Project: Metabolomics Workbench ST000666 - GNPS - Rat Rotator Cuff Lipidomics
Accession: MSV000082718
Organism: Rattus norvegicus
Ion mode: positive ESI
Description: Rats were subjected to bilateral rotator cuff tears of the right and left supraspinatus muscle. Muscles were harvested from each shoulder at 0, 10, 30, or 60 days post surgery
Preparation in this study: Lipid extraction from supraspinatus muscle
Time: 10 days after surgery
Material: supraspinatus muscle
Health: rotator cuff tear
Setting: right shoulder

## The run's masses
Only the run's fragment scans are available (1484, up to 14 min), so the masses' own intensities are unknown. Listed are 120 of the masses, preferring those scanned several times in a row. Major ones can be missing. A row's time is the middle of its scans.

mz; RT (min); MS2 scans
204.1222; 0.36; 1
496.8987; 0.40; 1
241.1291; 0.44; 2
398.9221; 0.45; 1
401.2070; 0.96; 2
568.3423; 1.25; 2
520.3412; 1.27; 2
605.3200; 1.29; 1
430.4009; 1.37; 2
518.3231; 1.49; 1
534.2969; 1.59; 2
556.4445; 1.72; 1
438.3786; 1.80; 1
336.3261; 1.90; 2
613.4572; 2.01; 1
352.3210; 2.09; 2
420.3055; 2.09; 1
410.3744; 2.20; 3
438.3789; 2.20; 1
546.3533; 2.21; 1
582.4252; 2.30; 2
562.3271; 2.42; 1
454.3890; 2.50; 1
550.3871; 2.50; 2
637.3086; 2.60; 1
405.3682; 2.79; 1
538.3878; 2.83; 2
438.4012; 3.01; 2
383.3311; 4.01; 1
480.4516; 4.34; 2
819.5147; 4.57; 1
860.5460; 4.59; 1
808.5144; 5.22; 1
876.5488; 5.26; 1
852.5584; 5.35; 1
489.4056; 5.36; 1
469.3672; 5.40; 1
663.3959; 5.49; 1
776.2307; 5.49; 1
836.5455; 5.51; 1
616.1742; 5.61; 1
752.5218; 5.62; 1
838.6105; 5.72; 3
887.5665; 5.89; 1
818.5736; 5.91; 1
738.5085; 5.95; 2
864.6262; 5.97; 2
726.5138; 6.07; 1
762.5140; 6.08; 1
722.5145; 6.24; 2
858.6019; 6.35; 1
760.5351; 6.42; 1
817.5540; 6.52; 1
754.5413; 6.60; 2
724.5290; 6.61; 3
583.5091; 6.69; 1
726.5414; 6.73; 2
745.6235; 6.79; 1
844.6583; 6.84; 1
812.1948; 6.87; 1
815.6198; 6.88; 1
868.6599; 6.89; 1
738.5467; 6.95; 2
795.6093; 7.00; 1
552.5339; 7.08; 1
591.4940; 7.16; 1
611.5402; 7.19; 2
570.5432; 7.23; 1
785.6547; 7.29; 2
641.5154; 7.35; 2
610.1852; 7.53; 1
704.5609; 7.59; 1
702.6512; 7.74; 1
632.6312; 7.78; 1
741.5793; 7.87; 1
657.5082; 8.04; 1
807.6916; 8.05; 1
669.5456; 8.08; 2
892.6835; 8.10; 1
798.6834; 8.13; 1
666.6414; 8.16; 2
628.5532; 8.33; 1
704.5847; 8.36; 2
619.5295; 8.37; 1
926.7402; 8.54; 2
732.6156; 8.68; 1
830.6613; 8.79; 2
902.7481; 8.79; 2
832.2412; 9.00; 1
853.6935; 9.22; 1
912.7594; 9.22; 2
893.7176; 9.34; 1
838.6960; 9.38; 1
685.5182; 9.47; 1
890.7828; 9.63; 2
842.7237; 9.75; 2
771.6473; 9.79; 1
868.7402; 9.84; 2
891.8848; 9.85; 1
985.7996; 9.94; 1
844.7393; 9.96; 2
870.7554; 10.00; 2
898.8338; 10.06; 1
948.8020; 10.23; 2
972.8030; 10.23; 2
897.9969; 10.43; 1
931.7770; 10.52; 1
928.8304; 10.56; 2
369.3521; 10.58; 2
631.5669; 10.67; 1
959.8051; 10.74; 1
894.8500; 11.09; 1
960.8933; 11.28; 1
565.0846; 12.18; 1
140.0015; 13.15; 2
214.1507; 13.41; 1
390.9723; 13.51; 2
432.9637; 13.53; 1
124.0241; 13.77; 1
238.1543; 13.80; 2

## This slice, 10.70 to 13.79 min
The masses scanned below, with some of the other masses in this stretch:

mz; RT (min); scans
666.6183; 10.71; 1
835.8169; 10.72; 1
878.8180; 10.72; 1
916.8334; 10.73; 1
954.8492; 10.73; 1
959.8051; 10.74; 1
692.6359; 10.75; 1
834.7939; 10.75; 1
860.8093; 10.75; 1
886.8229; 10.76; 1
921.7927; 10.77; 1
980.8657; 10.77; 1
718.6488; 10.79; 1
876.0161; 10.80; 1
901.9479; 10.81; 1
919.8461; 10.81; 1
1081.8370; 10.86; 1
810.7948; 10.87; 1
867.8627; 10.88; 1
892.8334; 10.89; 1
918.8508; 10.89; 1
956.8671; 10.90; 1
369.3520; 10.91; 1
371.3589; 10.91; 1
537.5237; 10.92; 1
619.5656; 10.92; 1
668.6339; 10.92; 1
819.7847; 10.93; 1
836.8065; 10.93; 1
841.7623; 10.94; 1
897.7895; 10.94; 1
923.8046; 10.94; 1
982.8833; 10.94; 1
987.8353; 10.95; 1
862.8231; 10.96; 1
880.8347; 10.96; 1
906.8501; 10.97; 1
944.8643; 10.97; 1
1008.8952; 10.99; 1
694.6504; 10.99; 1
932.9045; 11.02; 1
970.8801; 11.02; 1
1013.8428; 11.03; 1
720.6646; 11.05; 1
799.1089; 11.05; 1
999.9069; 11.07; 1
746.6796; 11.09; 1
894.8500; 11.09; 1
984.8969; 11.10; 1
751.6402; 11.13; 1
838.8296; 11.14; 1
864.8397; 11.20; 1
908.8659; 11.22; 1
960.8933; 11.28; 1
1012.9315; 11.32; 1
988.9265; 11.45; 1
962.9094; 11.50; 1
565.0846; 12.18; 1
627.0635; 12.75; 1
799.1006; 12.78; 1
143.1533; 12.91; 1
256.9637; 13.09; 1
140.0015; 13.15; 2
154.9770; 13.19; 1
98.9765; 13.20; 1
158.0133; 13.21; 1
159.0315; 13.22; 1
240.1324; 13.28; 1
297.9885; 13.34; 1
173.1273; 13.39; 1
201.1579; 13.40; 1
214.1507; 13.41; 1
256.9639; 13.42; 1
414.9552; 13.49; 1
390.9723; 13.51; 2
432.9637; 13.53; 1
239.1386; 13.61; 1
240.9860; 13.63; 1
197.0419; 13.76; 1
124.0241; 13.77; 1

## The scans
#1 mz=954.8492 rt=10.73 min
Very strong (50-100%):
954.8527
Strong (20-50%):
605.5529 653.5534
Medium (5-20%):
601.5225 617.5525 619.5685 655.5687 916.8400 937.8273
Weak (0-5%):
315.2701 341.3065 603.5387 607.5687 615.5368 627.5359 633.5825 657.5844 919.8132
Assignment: Ion formula C61H112NO6+; adduct and structure open. (p = 1.00). Likely class: Glycerolipids.
Peak formulas, by exact mass:
- m/z 954.8527 precursor
- m/z 937.8273 C61H109O6+ loss of NH3
- m/z 919.8132 C61H107O5+ loss of H2O + NH3
- m/z 916.8400 C58H110NO6+ loss of C3H2
- m/z 657.5844 C43H77O4+
- m/z 655.5687 C43H75O4+
- m/z 653.5534 C43H73O4+
- m/z 633.5825 C41H77O4+
- m/z 627.5359 C41H71O4+
- m/z 619.5685 C40H75O4+
- m/z 617.5525 C40H73O4+
- m/z 615.5368 C40H71O4+
- m/z 607.5687 C39H75O4+
- m/z 605.5529 C39H73O4+
- m/z 603.5387 C39H71O4+
- m/z 601.5225 C39H69O4+
- m/z 341.3065 C21H41O3+
- m/z 315.2701 C22H35O+

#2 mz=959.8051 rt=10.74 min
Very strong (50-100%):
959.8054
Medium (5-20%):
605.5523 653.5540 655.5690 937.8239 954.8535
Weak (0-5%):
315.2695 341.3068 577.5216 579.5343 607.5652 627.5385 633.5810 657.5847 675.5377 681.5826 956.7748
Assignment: Best ion formula, uncertain: C61H108NaO6+. (p = 0.80).
Peak formulas, by exact mass:
- m/z 959.8054 precursor
- m/z 657.5847 C43H77O4+
- m/z 653.5540 C43H73O4+
- m/z 627.5385 C41H71O4+
- m/z 577.5216 C37H69O4+

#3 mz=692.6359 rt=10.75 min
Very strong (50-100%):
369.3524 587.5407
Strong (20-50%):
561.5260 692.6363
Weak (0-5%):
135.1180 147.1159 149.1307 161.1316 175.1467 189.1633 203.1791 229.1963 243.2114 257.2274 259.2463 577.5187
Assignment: Ion formula C47H82NO2+; adduct and structure open. (p = 1.00). Likely class: Steroids and steroid derivatives.
Peak formulas, by exact mass:
- m/z 692.6363 precursor
- m/z 561.5260 C40H67N+•
- m/z 369.3524 C27H45+

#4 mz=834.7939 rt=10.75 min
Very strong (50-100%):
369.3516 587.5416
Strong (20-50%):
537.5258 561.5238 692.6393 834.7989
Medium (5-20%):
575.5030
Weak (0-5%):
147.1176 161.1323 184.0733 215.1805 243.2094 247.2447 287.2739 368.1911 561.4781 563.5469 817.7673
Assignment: C53H104NO5+; most likely C53H100O5 as [M+NH4]+. No structure assigned. (p = 0.88). Likely class: Glycerolipids.
Peak formulas, by exact mass:
- m/z 834.7989 precursor
- m/z 561.5238 C37H69O3+
- m/z 537.5258 C35H69O3+
- m/z 369.3516 C27H45+

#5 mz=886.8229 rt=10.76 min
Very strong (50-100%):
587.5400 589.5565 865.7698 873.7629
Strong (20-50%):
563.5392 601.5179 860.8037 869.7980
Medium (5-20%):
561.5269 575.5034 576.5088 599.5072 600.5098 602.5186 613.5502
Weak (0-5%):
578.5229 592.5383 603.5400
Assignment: Best ion formula, uncertain: C57H108NO5+.
Peak formulas, by exact mass:
- m/z 869.7980 C57H105O5+ loss of NH3
- m/z 601.5179 C39H69O4+
- m/z 600.5098 C39H68O4+•
- m/z 589.5565 C39H73O3+
- m/z 587.5400 C39H71O3+
- m/z 575.5034 C37H67O4+
- m/z 563.5392 C37H71O3+
- m/z 561.5269 C37H69O3+

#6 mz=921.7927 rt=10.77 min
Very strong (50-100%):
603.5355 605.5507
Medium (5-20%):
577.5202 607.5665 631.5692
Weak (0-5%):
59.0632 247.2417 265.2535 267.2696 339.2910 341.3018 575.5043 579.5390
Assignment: Best ion formula, uncertain: C58H106NaO6+.
Peak formulas, by exact mass:
- m/z 631.5692 C41H75O4+
- m/z 265.2535 C18H33O+

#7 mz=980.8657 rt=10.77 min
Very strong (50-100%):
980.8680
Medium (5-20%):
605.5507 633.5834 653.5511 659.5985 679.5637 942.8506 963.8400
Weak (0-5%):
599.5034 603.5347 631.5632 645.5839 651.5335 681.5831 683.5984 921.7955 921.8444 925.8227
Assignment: Ion formula C63H114NO6+; adduct and structure open. (p = 0.99). Likely class: Glycerolipids.
Peak formulas, by exact mass:
- m/z 980.8680 precursor
- m/z 963.8400 C63H111O6+ loss of NH3
- m/z 942.8506 C60H112NO6+ loss of C3H2
- m/z 925.8227 C60H109O6+ loss of C3H5N
- m/z 921.7955 C60H105O6+ loss of C3H9N
- m/z 683.5984 C45H79O4+
- m/z 681.5831 C45H77O4+
- m/z 659.5985 C43H79O4+
- m/z 653.5511 C43H73O4+
- m/z 651.5335 C43H71O4+
- m/z 645.5839 C42H77O4+
- m/z 633.5834 C41H77O4+
- m/z 605.5507 C39H73O4+
- m/z 603.5347 C39H71O4+
- m/z 599.5034 C39H67O4+

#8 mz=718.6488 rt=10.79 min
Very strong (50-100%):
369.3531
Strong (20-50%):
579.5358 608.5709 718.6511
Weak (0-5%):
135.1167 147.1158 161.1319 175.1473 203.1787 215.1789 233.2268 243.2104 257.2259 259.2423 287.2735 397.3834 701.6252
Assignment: CE 22:4, C49H80O2, [M+NH4]+; cholesteryl ester by its class-specific fragments.
Peak formulas, by exact mass:
- m/z 718.6511 precursor
- m/z 369.3531 C27H45+

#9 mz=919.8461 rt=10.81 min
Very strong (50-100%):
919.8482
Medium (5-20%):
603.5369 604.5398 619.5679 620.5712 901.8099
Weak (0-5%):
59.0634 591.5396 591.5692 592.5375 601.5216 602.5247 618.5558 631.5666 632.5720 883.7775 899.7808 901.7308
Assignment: Best ion formula, uncertain: C57H111N2O6+. Another ion of the same compound would help confirm this. (p = 0.72).
Peak formulas, by exact mass:
- m/z 919.8482 precursor
- m/z 901.8099 C57H107NO6+•
- m/z 619.5679 C40H75O4+
- m/z 603.5369 C39H71O4+
- m/z 591.5396 C38H71O4+

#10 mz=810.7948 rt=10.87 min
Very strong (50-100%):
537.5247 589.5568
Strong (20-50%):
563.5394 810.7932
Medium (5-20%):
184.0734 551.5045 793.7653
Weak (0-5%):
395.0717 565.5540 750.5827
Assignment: Best ion formula, uncertain: C51H104NO5+. This scan alone may not settle the call. (p = 0.83).
Peak formulas, by exact mass:
- m/z 810.7932 precursor
- m/z 793.7653 C51H101O5+ loss of NH3
- m/z 537.5247 C35H69O3+

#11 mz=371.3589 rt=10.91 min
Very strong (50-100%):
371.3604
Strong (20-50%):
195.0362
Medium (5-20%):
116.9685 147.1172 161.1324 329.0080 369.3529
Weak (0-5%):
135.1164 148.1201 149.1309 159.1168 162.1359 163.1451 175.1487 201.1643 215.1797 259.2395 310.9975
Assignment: Best ion formula, uncertain: C27H45+. What was isolated is the M+2 isotope of that ion.

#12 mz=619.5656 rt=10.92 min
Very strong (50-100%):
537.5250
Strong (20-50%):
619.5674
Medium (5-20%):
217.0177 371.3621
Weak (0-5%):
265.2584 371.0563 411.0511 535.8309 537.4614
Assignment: Candidate ion formulas, none certain: C40H75O4+ 0.43.

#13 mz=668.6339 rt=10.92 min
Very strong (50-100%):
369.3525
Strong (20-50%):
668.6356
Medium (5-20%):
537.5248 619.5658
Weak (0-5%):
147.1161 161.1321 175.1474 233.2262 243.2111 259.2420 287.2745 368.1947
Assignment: Level 3: CE 18:1 | C45H78O2 | [M+NH4]+.
Peak formulas, by exact mass:
- m/z 668.6356 precursor
- m/z 369.3525 C27H45+

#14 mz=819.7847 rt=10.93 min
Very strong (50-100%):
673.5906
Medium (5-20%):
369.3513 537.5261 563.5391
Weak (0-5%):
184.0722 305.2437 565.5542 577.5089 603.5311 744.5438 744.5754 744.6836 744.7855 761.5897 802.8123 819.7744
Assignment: Best ion formula, uncertain: C53H103O5+. This scan alone may not settle the call. Much of the strong signal is not assigned to this ion.

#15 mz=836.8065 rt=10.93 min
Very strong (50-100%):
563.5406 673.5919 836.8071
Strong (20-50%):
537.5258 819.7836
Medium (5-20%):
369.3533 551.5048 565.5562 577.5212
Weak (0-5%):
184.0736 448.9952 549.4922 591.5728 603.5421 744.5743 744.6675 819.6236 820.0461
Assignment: Best ion formula, uncertain: C53H106NO5+.
Peak formulas, by exact mass:
- m/z 836.8071 precursor
- m/z 819.7836 C53H103O5+ loss of NH3
- m/z 565.5562 C37H73O3+
- m/z 563.5406 C37H71O3+
- m/z 551.5048 C35H67O4+
- m/z 537.5258 C35H69O3+
- m/z 369.3533 C27H45+

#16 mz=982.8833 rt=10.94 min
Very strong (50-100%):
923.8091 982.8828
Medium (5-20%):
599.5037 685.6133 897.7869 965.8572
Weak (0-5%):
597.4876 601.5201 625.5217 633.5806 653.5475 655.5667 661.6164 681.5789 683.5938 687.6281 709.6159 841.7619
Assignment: Best ion formula, uncertain: C63H116NO6+.
Peak formulas, by exact mass:
- m/z 982.8828 precursor
- m/z 965.8572 C63H113O6+ loss of NH3
- m/z 923.8091 C60H107O6+ loss of C3H9N
- m/z 687.6281 C45H83O4+
- m/z 685.6133 C45H81O4+
- m/z 633.5806 C41H77O4+
- m/z 599.5037 C39H67O4+

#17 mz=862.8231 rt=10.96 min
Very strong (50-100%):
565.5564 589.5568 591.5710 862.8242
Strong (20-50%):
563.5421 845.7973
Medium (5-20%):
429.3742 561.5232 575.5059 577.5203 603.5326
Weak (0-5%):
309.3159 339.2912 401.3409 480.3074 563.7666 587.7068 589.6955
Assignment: Best ion formula, uncertain: C55H108NO5+.
Peak formulas, by exact mass:
- m/z 862.8242 precursor
- m/z 845.7973 C55H105O5+ loss of NH3
- m/z 591.5710 C39H75O3+
- m/z 589.5568 C39H73O3+
- m/z 577.5203 C37H69O4+
- m/z 565.5564 C37H73O3+
- m/z 563.5421 C37H71O3+
- m/z 561.5232 C37H69O3+
- m/z 429.3742 C29H49O2+

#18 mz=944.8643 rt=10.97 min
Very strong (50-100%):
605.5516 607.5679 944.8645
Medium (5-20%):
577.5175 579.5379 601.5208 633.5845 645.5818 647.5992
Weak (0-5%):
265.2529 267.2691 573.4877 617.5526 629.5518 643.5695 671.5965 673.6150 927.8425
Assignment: C60H114NO6+; most likely C60H110O6 as [M+NH4]+. No structure assigned. (p = 0.92).
Peak formulas, by exact mass:
- m/z 944.8645 precursor
- m/z 647.5992 C42H79O4+
- m/z 645.5818 C42H77O4+
- m/z 633.5845 C41H77O4+
- m/z 607.5679 C39H75O4+
- m/z 605.5516 C39H73O4+
- m/z 601.5208 C39H69O4+
- m/z 579.5379 C37H71O4+

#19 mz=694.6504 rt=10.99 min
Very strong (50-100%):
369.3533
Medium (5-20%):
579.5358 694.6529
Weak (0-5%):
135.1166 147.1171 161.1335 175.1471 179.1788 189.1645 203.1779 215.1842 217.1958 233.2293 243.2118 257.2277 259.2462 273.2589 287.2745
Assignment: [M+NH4]+ of CE 20:2, C47H80O2 (rule-based lipid annotation).
Peak formulas, by exact mass:
- m/z 694.6529 precursor
- m/z 369.3533 C27H45+

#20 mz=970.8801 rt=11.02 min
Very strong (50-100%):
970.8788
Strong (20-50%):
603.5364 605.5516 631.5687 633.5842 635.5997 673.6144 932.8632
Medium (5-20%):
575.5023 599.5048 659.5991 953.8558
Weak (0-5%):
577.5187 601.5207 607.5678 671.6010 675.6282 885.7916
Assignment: Ion formula C62H116NO6+; adduct and structure open. (p = 0.98). Likely class: Glycerolipids.
Peak formulas, by exact mass:
- m/z 970.8788 precursor
- m/z 953.8558 C62H113O6+ loss of NH3
- m/z 932.8632 C59H114NO6+ loss of C3H2
- m/z 885.7916 C57H105O6+ loss of C5H11N
- m/z 675.6282 C44H83O4+
- m/z 673.6144 C44H81O4+
- m/z 671.6010 C44H79O4+
- m/z 659.5991 C43H79O4+
- m/z 635.5997 C41H79O4+
- m/z 633.5842 C41H77O4+
- m/z 631.5687 C41H75O4+
- m/z 607.5678 C39H75O4+
- m/z 605.5516 C39H73O4+
- m/z 603.5364 C39H71O4+
- m/z 601.5207 C39H69O4+
- m/z 599.5048 C39H67O4+
- m/z 577.5187 C37H69O4+
- m/z 575.5023 C37H67O4+

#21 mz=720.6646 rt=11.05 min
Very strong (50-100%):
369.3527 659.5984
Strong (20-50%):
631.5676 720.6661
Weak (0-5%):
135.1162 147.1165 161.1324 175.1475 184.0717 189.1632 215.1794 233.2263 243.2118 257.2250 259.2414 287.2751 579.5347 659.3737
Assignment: Ion formula C49H86NO2+; adduct and structure open. (p = 0.98).
Peak formulas, by exact mass:
- m/z 720.6661 precursor
- m/z 659.5984 C46H77NO+•
- m/z 631.5676 C44H73NO+•
- m/z 369.3527 C27H45+

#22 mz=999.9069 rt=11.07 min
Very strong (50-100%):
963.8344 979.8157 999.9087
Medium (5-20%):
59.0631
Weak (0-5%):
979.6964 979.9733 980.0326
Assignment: Best ion formula, uncertain: C63H119N2O6+. Another ion of the same compound would help confirm this. Much of the strong signal is not assigned to this ion.

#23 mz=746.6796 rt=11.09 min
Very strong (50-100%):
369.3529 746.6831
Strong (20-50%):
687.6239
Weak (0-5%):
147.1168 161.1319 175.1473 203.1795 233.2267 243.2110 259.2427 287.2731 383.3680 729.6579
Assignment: Lipid: CE 24:4 (C51H84O2, [M+NH4]+).
Peak formulas, by exact mass:
- m/z 746.6831 precursor
- m/z 369.3529 C27H45+

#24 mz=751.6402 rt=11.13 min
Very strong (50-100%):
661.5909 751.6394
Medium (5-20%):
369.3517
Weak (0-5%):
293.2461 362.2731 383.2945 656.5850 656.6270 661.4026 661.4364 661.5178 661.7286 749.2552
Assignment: A weak lead: CE 24:4, C51H84O2, [M+Na]+. Another ion of the same compound would help confirm this. (p = 0.62)

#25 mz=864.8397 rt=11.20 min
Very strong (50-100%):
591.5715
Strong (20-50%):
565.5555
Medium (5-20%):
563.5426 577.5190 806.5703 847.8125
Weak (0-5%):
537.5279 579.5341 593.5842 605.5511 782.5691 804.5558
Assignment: Best ion formula, uncertain: C55H110NO5+.
Peak formulas, by exact mass:
- m/z 847.8125 C55H107O5+ loss of NH3
- m/z 591.5715 C39H75O3+
- m/z 579.5341 C37H71O4+
- m/z 565.5555 C37H73O3+
- m/z 563.5426 C37H71O3+

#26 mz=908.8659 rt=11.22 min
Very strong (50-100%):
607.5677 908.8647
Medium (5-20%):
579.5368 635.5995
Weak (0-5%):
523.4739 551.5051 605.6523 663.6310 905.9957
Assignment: triacylglycerol; TG 54:0; C57H110O6; [M+NH4]+.
Peak formulas, by exact mass:
- m/z 908.8647 precursor
- m/z 635.5995 C41H79O4+
- m/z 607.5677 C39H75O4+
- m/z 579.5368 C37H71O4+
- m/z 551.5051 C35H67O4+

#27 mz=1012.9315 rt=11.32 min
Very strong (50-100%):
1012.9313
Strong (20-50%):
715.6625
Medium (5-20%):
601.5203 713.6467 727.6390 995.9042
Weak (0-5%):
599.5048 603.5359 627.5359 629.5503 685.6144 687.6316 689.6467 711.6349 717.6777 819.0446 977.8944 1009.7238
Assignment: triacylglycerol; TG 62:4; C65H118O6; [M+NH4]+.
Peak formulas, by exact mass:
- m/z 1012.9313 precursor
- m/z 995.9042 C65H119O6+ loss of NH3
- m/z 715.6625 C47H87O4+
- m/z 713.6467 C47H85O4+
- m/z 687.6316 C45H83O4+
- m/z 627.5359 C41H71O4+
- m/z 601.5203 C39H69O4+
- m/z 599.5048 C39H67O4+

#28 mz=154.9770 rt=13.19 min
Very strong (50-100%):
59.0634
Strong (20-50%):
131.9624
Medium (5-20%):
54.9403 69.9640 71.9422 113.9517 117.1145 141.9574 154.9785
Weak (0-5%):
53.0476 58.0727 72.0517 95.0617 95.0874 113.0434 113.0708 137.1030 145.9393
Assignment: Reads as inorganic or metal-containing ion. (p = 0.80)

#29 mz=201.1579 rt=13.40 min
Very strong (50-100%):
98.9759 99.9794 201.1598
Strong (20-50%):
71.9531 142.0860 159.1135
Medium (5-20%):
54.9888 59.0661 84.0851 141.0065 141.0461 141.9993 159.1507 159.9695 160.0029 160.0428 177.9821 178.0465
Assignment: Not annotated.

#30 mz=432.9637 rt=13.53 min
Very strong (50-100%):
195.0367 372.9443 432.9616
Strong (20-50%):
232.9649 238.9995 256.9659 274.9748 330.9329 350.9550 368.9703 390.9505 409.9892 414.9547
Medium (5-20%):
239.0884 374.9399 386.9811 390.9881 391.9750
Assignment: Reads as inorganic or metal-containing ion. (p = 0.65)

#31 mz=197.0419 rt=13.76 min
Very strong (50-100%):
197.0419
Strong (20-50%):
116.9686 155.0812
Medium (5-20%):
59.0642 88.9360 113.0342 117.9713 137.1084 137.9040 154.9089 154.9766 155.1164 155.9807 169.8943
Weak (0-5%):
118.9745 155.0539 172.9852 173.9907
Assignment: Reads as inorganic or metal-containing ion. (p = 0.80)

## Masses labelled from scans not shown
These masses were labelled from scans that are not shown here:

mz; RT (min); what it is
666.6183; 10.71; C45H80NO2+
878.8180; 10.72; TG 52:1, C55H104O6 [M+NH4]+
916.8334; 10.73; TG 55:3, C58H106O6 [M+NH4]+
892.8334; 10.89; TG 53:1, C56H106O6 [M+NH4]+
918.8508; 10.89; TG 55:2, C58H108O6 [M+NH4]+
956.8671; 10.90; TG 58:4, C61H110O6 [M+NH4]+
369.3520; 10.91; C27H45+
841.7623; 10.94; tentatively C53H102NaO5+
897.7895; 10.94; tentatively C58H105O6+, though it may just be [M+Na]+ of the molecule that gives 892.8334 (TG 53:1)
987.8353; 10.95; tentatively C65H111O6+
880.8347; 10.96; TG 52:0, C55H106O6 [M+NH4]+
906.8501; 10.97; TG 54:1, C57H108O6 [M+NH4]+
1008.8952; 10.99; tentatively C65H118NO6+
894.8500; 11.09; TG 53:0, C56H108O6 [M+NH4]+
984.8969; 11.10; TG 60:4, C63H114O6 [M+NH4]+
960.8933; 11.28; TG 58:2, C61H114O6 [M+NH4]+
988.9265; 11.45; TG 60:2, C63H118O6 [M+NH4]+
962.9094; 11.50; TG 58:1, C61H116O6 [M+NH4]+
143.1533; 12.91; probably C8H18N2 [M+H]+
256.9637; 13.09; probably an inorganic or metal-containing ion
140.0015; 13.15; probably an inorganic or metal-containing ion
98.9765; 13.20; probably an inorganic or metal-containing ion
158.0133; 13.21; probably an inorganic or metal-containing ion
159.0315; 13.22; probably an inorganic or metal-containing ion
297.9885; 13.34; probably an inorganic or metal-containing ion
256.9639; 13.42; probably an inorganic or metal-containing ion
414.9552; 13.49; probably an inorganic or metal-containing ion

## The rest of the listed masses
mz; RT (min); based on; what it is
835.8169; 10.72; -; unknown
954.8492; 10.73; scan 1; C61H112NO6+
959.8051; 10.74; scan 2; tentatively C61H108NaO6+
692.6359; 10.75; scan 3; C47H82NO2+
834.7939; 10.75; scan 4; probably C53H100O5 [M+NH4]+
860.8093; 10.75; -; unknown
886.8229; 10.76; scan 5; tentatively C57H108NO5+
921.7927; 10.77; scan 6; tentatively C58H106NaO6+
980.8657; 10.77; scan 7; C63H114NO6+
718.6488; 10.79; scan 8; CE 22:4, C49H80O2 [M+NH4]+
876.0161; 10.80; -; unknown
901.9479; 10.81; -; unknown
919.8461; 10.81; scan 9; tentatively C57H111N2O6+
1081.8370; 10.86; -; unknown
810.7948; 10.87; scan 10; tentatively C51H104NO5+
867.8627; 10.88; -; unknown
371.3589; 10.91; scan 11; perhaps an isotope peak of C27H45+
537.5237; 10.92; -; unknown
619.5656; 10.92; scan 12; unknown
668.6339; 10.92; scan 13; CE 18:1, C45H78O2 [M+NH4]+
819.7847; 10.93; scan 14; tentatively C53H103O5+ (the spectrum may be mixed)
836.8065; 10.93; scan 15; tentatively C53H106NO5+
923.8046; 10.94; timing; probably [M+Na]+ of the molecule that gives 918.8508 (TG 55:2)
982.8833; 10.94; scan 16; tentatively C63H116NO6+
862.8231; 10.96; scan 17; tentatively C55H108NO5+
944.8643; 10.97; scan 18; probably C60H110O6 [M+NH4]+
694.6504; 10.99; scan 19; CE 20:2, C47H80O2 [M+NH4]+
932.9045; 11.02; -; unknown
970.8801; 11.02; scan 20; C62H116NO6+
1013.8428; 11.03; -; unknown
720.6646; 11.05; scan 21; C49H86NO2+
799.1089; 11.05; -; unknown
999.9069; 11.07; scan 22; tentatively C63H119N2O6+ (the spectrum may be mixed)
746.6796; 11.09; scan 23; CE 24:4, C51H84O2 [M+NH4]+
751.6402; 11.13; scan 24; tentatively CE 24:4, C51H84O2 [M+Na]+
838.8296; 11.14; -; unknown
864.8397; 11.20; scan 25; tentatively C55H110NO5+
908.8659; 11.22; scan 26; TG 54:0, C57H110O6 [M+NH4]+
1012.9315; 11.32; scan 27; TG 62:4, C65H118O6 [M+NH4]+
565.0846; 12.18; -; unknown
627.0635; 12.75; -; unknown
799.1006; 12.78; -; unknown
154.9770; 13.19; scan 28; probably an inorganic or metal-containing ion
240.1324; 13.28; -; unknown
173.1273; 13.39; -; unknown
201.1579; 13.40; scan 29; unknown
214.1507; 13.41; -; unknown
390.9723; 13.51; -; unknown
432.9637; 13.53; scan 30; probably an inorganic or metal-containing ion
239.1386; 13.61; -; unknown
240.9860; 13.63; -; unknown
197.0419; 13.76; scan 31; probably an inorganic or metal-containing ion
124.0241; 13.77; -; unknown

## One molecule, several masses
- At 10.89 min, 2 masses probably come from one molecule, TG 55:2 (C58H108O6): 918.8508 [M+NH4]+ and 923.8046 [M+Na]+.